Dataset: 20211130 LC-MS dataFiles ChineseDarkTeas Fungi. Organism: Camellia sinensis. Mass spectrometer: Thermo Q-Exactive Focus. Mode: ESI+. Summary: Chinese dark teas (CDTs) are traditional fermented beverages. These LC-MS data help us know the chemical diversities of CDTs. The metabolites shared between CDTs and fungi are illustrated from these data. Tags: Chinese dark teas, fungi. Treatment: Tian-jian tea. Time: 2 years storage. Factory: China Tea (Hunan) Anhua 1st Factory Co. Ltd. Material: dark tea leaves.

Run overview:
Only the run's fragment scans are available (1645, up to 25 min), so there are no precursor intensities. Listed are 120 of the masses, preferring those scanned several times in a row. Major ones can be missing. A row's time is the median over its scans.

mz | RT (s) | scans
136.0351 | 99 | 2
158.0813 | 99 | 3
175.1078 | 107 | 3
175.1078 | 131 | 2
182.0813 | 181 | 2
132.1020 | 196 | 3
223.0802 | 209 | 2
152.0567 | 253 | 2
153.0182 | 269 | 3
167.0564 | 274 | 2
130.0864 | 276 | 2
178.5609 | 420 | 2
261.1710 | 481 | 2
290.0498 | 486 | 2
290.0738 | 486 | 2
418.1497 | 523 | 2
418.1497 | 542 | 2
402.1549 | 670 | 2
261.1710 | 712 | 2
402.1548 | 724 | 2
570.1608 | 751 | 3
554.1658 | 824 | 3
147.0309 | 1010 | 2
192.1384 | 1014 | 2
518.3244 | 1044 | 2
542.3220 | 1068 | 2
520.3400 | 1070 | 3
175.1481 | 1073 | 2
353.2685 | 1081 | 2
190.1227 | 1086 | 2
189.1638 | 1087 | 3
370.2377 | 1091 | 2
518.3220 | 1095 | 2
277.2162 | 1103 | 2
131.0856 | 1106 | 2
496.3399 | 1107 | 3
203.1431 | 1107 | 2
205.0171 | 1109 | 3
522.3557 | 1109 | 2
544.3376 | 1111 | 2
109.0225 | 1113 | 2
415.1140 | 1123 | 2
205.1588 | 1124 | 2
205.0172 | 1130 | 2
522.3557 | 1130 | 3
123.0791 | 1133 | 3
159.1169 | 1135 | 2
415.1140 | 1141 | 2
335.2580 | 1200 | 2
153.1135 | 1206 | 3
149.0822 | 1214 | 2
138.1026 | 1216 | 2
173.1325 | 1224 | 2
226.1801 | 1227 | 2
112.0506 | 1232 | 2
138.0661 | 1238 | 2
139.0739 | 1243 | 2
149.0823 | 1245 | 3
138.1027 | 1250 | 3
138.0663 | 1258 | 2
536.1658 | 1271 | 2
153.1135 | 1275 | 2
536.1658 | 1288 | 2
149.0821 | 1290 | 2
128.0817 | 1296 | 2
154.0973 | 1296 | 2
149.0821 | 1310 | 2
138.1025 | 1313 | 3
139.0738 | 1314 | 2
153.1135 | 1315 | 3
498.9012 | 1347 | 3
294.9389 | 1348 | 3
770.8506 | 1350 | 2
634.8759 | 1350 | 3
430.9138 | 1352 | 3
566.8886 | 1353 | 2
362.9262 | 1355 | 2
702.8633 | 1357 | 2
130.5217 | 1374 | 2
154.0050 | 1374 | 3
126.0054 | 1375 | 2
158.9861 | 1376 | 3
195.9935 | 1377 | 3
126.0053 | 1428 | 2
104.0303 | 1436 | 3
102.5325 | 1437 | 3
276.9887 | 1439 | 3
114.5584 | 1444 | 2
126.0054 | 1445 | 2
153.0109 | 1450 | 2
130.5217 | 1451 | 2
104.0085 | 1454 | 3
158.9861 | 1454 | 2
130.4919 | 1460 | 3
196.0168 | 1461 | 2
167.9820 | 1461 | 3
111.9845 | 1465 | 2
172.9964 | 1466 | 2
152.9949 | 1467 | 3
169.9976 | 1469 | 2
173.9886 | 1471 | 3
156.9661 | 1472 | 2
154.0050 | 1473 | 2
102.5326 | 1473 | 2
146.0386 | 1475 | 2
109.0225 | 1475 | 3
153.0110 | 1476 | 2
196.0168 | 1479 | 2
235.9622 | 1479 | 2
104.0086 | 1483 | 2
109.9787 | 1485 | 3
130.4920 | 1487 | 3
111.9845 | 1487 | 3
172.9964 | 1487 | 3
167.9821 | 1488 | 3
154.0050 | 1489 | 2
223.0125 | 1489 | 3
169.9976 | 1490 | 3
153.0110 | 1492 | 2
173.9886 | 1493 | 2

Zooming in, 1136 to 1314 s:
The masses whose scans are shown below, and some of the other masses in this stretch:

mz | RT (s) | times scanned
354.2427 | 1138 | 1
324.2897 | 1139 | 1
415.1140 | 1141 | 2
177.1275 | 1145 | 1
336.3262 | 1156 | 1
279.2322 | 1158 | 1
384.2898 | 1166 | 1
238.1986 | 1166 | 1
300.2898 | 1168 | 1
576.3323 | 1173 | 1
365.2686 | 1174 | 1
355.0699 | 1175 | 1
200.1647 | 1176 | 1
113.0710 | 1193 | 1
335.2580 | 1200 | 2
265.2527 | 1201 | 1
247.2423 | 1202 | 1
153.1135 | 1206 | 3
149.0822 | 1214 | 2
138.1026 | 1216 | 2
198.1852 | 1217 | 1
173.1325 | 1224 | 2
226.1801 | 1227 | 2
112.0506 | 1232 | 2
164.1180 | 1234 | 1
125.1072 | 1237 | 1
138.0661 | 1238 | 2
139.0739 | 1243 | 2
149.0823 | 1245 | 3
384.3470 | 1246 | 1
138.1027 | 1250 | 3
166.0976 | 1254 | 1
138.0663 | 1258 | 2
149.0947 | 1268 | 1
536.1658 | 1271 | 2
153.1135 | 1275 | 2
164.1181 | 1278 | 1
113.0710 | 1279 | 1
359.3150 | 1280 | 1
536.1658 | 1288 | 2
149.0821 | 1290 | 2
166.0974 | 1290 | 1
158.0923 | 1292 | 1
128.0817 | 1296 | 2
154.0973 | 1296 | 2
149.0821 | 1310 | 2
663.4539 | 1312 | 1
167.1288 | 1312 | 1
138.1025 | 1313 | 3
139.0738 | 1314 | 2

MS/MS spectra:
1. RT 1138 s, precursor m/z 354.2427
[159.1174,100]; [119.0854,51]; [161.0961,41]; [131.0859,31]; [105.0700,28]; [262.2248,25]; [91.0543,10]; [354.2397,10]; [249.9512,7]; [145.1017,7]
Ion C23H32NO2+, likely [M+NH4]+ of C23H28O2; structure open. (p = 0.71).
Assigned peaks: 91.0543: C7H7+; 105.0700: C8H9+; 119.0854: C9H11+; 131.0859: C10H11+; 145.1017: C11H13+; 159.1174: C12H15+; 161.0961: C11H13O+; 354.2397: precursor

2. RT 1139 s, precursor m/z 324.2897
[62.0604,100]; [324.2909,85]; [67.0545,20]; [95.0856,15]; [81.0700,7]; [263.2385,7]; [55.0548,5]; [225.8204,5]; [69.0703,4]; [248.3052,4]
Lipid: NAE 18:2 (C20H37NO2, [M+H]+).
Assigned peaks: 55.0548: C4H7+; 62.0604: C2H8NO+; 67.0545: C5H7+; 69.0703: C5H9+; 81.0700: C6H9+; 95.0856: C7H11+; 324.2909: precursor

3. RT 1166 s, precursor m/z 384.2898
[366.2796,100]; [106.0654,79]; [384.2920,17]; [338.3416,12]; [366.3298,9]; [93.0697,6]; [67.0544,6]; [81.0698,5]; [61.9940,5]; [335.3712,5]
Composition C25H38NO2+; not identified further. (p = 0.99).
Structure candidates for C25H37NO2 [M+H]+, most likely first: CCCCCC(O)C=CC1C(O)CC2C=C(CCCCc3ccccn3)CC21 0.17; CCC=CCC=CCC=CCCCCCCCC(=O)Nc1ccc(CO)cc1 (in silico) 0.09; none of these 0.74
Assigned peaks: 67.0544: C5H7+; 81.0698: C6H9+; 93.0697: C7H9+; 106.0654: C7H8N+; 366.2796: C25H36NO+ (H2O lost); 384.2920: precursor

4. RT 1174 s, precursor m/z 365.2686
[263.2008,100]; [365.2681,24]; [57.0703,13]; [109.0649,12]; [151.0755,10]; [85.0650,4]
Composition C22H37O4+; not identified further. (p = 0.95).
Assigned peaks: 57.0703: C4H9+; 85.0650: C5H9O+; 109.0649: C7H9O+; 151.0755: C9H11O2+; 263.2008: C17H27O2+; 365.2681: precursor

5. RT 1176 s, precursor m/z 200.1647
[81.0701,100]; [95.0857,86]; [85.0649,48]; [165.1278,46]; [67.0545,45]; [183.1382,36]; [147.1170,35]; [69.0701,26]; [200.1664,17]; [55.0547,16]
Composition C11H22NO2+; not identified further. (p = 0.98).
Assigned peaks: 55.0547: C4H7+; 67.0545: C5H7+; 69.0701: C5H9+; 81.0701: C6H9+; 85.0649: C5H9O+; 95.0857: C7H11+; 147.1170: C11H15+ (2 H2O + NH3 lost); 165.1278: C11H17O+ (H2O + NH3 lost); 183.1382: C11H19O2+ (NH3 lost); 200.1664: precursor

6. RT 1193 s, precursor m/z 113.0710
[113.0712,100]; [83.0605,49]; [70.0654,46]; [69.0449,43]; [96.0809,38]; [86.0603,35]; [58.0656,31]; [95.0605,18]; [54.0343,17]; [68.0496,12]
Composition C5H9N2O+; not identified further. (p = 1.00).
Assigned peaks: 54.0343: C3H4N+ (C2H5NO lost); 58.0656: C3H8N+ (C2HNO lost); 68.0496: C4H6N+ (CH3NO lost); 69.0449: C3H5N2+ (C2H4O lost); 70.0654: C4H8N+ (HNCO lost); 83.0605: C4H7N2+ (CH2O lost); 86.0603: C4H8NO+ (HCN lost); 95.0605: C5H7N2+ (H2O lost); 113.0712: precursor

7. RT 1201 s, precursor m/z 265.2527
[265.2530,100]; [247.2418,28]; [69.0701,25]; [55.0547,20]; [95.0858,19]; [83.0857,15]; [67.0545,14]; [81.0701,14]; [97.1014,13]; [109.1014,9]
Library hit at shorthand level: FA 18:1 | C18H34O2 | [M+H-H2O]+. The chain is known only by its carbons and double bonds. Class: fatty acid.
Assigned peaks: 55.0547: C4H7+; 67.0545: C5H7+; 69.0701: C5H9+; 81.0701: C6H9+; 83.0857: C6H11+; 95.0858: C7H11+; 97.1014: C7H13+; 109.1014: C8H13+; 247.2418: C18H31+ (H2O lost); 265.2530: precursor

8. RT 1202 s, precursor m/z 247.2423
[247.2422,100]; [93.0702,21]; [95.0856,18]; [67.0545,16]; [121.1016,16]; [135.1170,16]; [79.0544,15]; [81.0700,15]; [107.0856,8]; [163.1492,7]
Comes out with scan 7, and the two masses fit one molecule, C18H34O2, as [M+H-H2O]+ there and [M+H-2H2O]+ here. The ion is then C18H31+.
Assigned peaks: 67.0545: C5H7+; 79.0544: C6H7+; 81.0700: C6H9+; 93.0702: C7H9+; 95.0856: C7H11+; 107.0856: C8H11+; 121.1016: C9H13+; 135.1170: C10H15+; 163.1492: C12H19+ (C6H12 lost); 247.2422: precursor

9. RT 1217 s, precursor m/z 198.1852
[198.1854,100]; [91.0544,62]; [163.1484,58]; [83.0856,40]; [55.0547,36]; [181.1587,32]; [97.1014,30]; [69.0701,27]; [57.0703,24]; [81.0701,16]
Composition C12H24NO+; not identified further. (p = 1.00). Class: Fatty Acyls.
Structure candidates for C12H25NO2 [M+H-H2O]+, most likely first: 3-hydroxydodecanamide, CCCCCCCCCC(O)CC(N)=O 0.07; CCCCCCC(O)CCCCC(N)=O (in silico) 0.03; none of these 0.90
Assigned peaks: 55.0547: C4H7+; 57.0703: C4H9+; 69.0701: C5H9+; 81.0701: C6H9+; 83.0856: C6H11+; 91.0544: C7H7+; 97.1014: C7H13+; 163.1484: C12H19+ (H2O + NH3 lost); 181.1587: C12H21O+ (NH3 lost); 198.1854: precursor

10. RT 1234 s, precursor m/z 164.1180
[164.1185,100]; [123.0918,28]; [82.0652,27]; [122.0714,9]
Composition C9H14N3+; not identified further. (p = 0.99).
Assigned peaks: 82.0652: C5H8N+ (C4H6N2 lost); 122.0714: C6H8N3+ (C3H6 lost); 123.0918: C7H11N2+ (C2H3N lost); 164.1185: precursor

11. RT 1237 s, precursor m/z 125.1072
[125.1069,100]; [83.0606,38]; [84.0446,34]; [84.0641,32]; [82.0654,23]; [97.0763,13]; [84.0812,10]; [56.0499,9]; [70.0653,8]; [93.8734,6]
Composition C7H13N2+; not identified further. (p = 0.97).
Assigned peaks: 56.0499: C3H6N+ (C4H7N lost); 70.0653: C4H8N+ (C3H5N lost); 82.0654: C5H8N+ (C2H5N lost); 83.0606: C4H7N2+ (C3H6 lost); 84.0812: C5H10N+ (C2H3N lost); 97.0763: C5H9N2+ (C2H4 lost); 125.1069: precursor

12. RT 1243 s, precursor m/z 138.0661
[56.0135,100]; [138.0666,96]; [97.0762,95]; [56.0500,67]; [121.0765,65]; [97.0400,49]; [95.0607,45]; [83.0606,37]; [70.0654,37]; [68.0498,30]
Composition C6H8N3O+; not identified further. (p = 1.00).
Assigned peaks: 56.0135: C2H2NO+ (C4H6N2 lost); 56.0500: C3H6N+ (C3H2N2O lost); 68.0498: C4H6N+ (C2H2N2O lost); 70.0654: C4H8N+ (C2N2O lost); 83.0606: C4H7N2+ (C2HNO lost); 95.0607: C5H7N2+ (HNCO lost); 97.0400: C4H5N2O+ (C2H3N lost); 138.0666: precursor

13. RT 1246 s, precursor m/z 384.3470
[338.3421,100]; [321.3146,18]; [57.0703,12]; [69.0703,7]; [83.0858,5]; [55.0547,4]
Ion C23H46NO3+, likely [M+H]+ of C23H45NO3; structure open. (p = 0.99). Class: Fatty Acyls.
Assigned peaks: 55.0547: C4H7+; 57.0703: C4H9+; 69.0703: C5H9+; 83.0858: C6H11+; 338.3421: C22H44NO+ (CH2O2 lost)

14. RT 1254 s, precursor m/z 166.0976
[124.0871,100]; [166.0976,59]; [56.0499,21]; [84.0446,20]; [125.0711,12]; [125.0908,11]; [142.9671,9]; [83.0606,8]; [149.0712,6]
Ion C8H12N3O+, likely [M+H]+ of C8H11N3O; structure open. (p = 0.84).
Structure candidates for C8H11N3O [M+H]+, most likely first: N-(2,5-dimethylpyrimidin-4-yl)acetamide, CC(=O)Nc1nc(C)ncc1C (in silico) 0.08; N-(4,6-dimethylpyrimidin-2-yl)acetamide, CC(=O)Nc1nc(C)cc(C)n1 0.04; none of these 0.88
Assigned peaks: 56.0499: C3H6N+; 83.0606: C4H7N2+ (C4H5NO lost); 84.0446: C4H6NO+ (C4H6N2 lost); 124.0871: C6H10N3+ (C2H2O lost); 125.0711: C6H9N2O+ (C2H3N lost); 149.0712: C8H9N2O+ (NH3 lost); 166.0976: precursor

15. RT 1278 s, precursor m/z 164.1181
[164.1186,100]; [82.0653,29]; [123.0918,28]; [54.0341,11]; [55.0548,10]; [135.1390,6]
Composition C9H14N3+; not identified further. (p = 1.00).
Assigned peaks: 54.0341: C3H4N+; 55.0548: C4H7+; 82.0653: C5H8N+ (C4H6N2 lost); 123.0918: C7H11N2+ (C2H3N lost); 164.1186: precursor

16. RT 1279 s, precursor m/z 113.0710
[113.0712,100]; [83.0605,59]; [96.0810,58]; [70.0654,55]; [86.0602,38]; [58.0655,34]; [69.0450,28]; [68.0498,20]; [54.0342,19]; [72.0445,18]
Composition C5H9N2O+; not identified further. (p = 1.00).
Assigned peaks: 54.0342: C3H4N+ (C2H5NO lost); 58.0655: C3H8N+ (C2HNO lost); 68.0498: C4H6N+ (CH3NO lost); 69.0450: C3H5N2+ (C2H4O lost); 70.0654: C4H8N+ (HNCO lost); 72.0445: C3H6NO+ (C2H3N lost); 83.0605: C4H7N2+ (CH2O lost); 86.0602: C4H8NO+ (HCN lost); 113.0712: precursor

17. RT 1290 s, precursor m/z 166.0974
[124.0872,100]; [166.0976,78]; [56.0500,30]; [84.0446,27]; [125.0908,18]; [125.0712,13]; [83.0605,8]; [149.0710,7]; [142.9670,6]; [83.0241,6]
Composition C8H12N3O+; not identified further. (p = 0.96).
Assigned peaks: 56.0500: C3H6N+; 83.0241: C3H3N2O+ (C5H9N lost); 83.0605: C4H7N2+ (C4H5NO lost); 84.0446: C4H6NO+ (C4H6N2 lost); 124.0872: C6H10N3+ (C2H2O lost); 125.0712: C6H9N2O+ (C2H3N lost); 149.0710: C8H9N2O+ (NH3 lost); 166.0976: precursor

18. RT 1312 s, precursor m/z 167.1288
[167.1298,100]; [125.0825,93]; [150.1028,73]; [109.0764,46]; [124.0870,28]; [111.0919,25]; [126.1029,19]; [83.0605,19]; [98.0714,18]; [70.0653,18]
Composition C8H15N4+; not identified further. (p = 1.00).
Assigned peaks: 70.0653: C4H8N+ (C4H7N3 lost); 83.0605: C4H7N2+ (C4H8N2 lost); 98.0714: C4H8N3+ (C4H7N lost); 109.0764: C6H9N2+ (C2H6N2 lost); 111.0919: C6H11N2+ (C2H4N2 lost); 124.0870: C6H10N3+ (C2H5N lost); 125.0825: C5H9N4+ (C3H6 lost); 126.1029: C6H12N3+ (C2H3N lost); 150.1028: C8H12N3+ (NH3 lost); 167.1298: precursor

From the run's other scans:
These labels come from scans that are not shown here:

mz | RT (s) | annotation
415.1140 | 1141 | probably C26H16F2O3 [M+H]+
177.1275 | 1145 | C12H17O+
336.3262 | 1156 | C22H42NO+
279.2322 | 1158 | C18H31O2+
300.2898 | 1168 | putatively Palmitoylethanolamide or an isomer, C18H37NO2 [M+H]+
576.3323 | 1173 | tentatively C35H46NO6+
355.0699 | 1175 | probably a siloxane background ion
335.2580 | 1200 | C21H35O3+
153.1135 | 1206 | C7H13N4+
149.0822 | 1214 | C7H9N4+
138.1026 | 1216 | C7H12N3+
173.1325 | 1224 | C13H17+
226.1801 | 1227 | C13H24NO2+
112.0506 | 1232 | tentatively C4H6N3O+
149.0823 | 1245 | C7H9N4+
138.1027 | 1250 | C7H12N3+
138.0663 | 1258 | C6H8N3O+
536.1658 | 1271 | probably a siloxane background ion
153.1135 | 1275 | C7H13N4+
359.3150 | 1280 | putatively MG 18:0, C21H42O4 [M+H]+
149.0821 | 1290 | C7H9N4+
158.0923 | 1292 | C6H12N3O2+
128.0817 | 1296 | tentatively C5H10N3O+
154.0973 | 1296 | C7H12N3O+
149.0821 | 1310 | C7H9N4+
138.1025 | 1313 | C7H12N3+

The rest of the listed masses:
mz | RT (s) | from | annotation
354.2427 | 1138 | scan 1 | probably C23H28O2 [M+NH4]+
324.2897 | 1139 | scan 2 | NAE 18:2, C20H37NO2 [M+H]+
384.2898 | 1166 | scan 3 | C25H38NO2+
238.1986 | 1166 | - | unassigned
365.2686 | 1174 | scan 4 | C22H37O4+
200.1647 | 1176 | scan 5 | C11H22NO2+
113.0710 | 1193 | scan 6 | C5H9N2O+
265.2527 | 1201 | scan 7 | putatively FA 18:1, C18H34O2 [M+H-H2O]+
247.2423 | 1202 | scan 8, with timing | probably [M+H-2H2O]+ of the molecule that gives 265.2527 (putatively FA 18:1)
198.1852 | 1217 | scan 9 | C12H24NO+
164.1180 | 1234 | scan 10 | C9H14N3+
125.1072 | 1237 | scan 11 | C7H13N2+
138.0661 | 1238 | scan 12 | C6H8N3O+
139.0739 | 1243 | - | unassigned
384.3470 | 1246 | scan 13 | probably C23H45NO3 [M+H]+
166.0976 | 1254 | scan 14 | probably C8H11N3O [M+H]+
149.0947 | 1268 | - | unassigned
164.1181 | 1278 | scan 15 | C9H14N3+
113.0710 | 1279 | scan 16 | C5H9N2O+
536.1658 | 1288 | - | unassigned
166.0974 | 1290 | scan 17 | C8H12N3O+
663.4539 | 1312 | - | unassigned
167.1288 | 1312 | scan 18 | C8H15N4+
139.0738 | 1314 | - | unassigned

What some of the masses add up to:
- At 1201 s, 2 masses probably come from one molecule, putatively FA 18:1 (C18H34O2): 265.2527 [M+H-H2O]+ and 247.2423 [M+H-2H2O]+.